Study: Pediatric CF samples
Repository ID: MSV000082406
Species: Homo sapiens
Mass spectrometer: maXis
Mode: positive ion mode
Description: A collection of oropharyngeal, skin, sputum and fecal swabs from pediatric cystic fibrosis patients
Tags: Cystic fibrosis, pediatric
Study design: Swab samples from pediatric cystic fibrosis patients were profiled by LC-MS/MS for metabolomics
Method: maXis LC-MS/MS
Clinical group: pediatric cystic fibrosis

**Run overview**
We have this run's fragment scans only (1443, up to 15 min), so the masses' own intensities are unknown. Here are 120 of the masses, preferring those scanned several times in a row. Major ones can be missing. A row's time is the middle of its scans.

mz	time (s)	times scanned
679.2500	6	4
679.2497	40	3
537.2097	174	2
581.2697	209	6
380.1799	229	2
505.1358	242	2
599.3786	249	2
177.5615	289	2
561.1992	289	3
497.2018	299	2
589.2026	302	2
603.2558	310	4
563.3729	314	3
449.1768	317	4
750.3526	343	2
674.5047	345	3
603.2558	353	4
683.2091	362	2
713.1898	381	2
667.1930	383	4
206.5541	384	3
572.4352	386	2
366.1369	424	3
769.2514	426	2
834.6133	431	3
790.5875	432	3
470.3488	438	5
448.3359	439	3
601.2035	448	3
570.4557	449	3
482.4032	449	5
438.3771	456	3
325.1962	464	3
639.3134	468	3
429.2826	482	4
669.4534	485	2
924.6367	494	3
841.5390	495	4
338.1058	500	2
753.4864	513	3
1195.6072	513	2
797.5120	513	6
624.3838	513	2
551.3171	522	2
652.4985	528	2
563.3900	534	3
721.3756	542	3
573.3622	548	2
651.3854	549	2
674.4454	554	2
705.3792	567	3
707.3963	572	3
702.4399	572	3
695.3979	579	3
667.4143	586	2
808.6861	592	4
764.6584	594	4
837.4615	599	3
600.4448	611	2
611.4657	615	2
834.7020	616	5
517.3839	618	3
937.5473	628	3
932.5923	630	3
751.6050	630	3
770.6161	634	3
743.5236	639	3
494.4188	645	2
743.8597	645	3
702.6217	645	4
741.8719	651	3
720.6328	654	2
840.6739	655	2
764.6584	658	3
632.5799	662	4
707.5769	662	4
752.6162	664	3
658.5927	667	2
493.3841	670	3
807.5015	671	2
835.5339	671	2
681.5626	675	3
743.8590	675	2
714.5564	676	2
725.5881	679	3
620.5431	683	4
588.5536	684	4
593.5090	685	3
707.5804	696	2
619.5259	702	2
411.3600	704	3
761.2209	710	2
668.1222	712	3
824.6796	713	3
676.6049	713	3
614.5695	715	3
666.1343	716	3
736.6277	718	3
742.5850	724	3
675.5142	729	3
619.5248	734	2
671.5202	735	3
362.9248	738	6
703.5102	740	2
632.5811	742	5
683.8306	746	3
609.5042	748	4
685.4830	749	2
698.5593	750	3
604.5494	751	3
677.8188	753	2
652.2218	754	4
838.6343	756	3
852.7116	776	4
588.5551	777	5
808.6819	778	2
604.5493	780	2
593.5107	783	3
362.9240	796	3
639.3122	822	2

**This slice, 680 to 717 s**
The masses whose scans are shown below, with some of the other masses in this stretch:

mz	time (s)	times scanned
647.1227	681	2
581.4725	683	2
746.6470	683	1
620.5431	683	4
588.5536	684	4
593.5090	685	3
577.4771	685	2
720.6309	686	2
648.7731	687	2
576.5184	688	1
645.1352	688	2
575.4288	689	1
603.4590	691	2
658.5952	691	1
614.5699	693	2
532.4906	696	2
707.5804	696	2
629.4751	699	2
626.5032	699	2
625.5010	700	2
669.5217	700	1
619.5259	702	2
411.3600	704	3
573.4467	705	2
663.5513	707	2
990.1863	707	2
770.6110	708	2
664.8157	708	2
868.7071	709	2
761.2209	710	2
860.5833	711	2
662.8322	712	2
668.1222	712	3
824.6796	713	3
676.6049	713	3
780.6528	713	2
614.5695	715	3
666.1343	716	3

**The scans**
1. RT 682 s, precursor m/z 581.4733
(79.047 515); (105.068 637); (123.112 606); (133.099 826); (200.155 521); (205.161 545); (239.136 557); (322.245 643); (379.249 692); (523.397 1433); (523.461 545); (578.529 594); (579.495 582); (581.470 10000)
Composition C33H66NaO6+; not identified further. Another ion of the same compound would help confirm this.

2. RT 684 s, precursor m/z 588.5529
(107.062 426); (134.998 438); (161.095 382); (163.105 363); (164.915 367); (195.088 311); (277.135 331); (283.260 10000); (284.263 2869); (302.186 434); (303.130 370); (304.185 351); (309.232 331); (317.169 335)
Tentative composition C35H74NO5+. A better scan would help confirm this. Some main peaks are unassigned, so the spectrum may be mixed.

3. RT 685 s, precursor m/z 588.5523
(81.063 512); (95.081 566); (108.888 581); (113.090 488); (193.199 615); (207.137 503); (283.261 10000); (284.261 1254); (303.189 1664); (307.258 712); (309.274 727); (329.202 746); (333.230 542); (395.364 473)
C35H74NO5+; most likely C35H70O5 as [M+NH4]+. No structure assigned. A better scan would help confirm this.
Annotated peaks:
- 283.261 C18H35O2+
- 207.137 C13H19O2+
Possible structures for C35H70O5 [M+NH4]+ (probability):
- 2-[2-(2-tridecoxyethoxy)ethoxy]ethyl hexadecanoate, CCCCCCCCCCCCCCCC(=O)OCCOCCOCCOCCCCCCCCCCCCC, p=0.42
- not listed, p=0.58

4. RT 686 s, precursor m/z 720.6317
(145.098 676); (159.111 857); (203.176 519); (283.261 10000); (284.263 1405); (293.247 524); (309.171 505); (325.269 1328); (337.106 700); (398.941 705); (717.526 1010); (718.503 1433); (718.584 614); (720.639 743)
Tentatively CCCCCCCCCCCCCCCC(=O)OCCOCCOCCOCCOCCOCCOCCCCCCCCCCCCC or a related isomer (C41H82O8, [M+NH4]+). A better scan would help confirm this.
Annotated peaks:
- 720.639 C41H86NO8+ (precursor)
- 293.247 C19H33O2+
- 283.261 C18H35O2+

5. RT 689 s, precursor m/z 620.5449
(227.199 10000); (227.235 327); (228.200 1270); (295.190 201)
Tentatively CCCCCCCCCCCCCOCCOCCOCCOCCOCCOC(=O)CCCCCCCCCCC or a related isomer (C35H70O7, [M+NH4]+).
Annotated peaks:
- 227.199 C14H27O2+

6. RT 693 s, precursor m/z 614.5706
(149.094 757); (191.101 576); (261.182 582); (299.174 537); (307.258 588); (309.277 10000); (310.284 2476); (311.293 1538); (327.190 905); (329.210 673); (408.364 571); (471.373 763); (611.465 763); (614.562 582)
Tentative composition C37H76NO5+.
Annotated peaks:
- 311.293 C20H39O2+
- 309.277 C20H37O2+

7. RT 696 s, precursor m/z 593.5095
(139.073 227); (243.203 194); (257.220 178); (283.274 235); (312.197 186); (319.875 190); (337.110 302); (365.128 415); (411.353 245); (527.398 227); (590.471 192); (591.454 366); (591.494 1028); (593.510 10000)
Comes out with scan 3, and the two masses fit one molecule, C35H70O5, as [M+NH4]+ there and [M+Na]+ here. The ion is then C35H70NaO5+.

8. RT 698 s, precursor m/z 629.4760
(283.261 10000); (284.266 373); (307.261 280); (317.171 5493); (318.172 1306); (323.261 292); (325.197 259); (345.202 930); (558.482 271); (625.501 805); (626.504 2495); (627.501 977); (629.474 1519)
Tentative composition C39H65O6+. A better scan would help confirm this.
Annotated peaks:
- 629.474 C39H65O6+ (precursor)
- 283.261 C18H35O2+

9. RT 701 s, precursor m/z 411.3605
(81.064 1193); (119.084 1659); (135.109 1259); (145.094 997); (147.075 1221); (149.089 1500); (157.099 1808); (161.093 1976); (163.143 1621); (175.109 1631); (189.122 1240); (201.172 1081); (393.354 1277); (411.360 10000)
Composition C29H47O+; not identified further. A better scan would help confirm this. Some main peaks are unassigned, so the spectrum may be mixed.

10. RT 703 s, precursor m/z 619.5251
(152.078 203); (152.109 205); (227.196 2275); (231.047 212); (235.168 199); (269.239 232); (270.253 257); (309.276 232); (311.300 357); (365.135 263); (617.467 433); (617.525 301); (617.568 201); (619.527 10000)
Tentative composition C39H71O5+. A better scan would help confirm this.

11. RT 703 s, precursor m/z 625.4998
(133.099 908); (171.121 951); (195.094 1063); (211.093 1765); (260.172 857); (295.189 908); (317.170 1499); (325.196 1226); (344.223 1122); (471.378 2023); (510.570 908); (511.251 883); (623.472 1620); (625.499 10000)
Tentative composition C35H70NaO7+. Another ion of the same compound would help confirm this.

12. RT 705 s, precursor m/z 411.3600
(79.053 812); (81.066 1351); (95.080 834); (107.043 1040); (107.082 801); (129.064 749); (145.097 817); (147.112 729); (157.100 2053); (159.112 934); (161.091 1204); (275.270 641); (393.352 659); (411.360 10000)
Composition C29H47O+; not identified further. A better scan would help confirm this.

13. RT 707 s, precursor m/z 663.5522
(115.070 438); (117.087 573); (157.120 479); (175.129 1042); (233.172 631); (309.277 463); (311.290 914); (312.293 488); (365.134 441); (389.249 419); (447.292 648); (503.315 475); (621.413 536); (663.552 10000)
Tentative composition C41H75O6+. A better scan would help confirm this.

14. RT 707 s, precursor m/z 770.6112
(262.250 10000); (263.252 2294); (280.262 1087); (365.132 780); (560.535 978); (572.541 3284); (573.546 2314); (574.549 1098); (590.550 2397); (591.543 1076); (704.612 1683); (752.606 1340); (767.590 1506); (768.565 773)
Composition C44H84NO9+; not identified further. A better scan would help confirm this.

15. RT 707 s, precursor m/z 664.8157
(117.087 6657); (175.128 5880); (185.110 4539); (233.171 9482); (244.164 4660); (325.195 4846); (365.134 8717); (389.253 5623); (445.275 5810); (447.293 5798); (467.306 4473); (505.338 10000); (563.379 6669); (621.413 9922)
Unknown.

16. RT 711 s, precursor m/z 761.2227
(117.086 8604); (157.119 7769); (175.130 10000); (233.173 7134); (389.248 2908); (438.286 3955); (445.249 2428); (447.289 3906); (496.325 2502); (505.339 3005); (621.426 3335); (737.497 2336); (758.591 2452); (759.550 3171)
Tentative composition C34H42NaO18+. Some main peaks are unassigned, so the spectrum may be mixed.

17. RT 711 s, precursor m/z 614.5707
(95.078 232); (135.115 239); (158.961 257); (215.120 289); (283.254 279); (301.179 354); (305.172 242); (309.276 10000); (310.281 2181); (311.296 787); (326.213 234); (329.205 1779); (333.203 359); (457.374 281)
C37H76NO5+; most likely C37H72O5 as [M+NH4]+. No structure assigned.
Annotated peaks:
- 309.276 C20H37O2+

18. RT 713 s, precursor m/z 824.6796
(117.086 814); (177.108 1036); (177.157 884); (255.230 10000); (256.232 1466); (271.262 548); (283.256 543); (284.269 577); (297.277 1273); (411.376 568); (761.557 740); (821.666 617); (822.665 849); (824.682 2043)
Unassigned.

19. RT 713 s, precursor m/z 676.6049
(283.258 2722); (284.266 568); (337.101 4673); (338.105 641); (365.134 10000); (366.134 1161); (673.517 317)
Tentative composition C39H82NO7+.

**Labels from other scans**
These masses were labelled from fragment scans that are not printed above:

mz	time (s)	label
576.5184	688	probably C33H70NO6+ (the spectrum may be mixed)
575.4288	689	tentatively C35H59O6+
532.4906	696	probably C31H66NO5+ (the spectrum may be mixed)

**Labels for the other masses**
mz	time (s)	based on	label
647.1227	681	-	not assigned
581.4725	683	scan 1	probably C33H66NaO6+
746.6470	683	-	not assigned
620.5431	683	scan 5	tentatively CCCCCCCCCCCCCOCCOCCOCCOCCOCCOC(=O)CCCCCCCCCCC or an isomer, C35H70O7 [M+NH4]+, usually a lab contaminant
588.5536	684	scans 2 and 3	probably C35H70O5 [M+NH4]+
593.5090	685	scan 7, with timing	probably [M+Na]+ of the molecule that gives 588.5536 (C35H70O5)
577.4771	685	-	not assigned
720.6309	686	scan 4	tentatively CCCCCCCCCCCCCCCC(=O)OCCOCCOCCOCCOCCOCCOCCCCCCCCCCCCC or an isomer, C41H82O8 [M+NH4]+, usually a lab contaminant
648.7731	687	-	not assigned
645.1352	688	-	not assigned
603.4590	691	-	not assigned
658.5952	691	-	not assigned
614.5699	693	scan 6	tentatively C37H76NO5+
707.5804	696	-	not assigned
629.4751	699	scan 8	tentatively C39H65O6+
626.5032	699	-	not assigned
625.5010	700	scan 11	tentatively C35H70NaO7+
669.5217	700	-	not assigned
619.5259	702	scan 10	tentatively C39H71O5+
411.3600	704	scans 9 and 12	probably C29H47O+ (the spectrum may be mixed)
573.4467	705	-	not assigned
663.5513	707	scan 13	tentatively C41H75O6+
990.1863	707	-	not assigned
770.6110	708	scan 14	probably C44H84NO9+
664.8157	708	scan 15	not assigned
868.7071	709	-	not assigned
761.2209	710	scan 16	tentatively C34H42NaO18+ (the spectrum may be mixed)
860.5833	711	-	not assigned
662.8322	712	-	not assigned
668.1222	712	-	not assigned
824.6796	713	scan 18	not assigned
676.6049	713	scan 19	tentatively C39H82NO7+
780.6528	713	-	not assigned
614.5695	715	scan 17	probably C37H72O5 [M+NH4]+
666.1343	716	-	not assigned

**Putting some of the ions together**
- At 684 s, 2 masses probably come from one molecule, C35H70O5: 588.5536 [M+NH4]+ and 593.5090 [M+Na]+.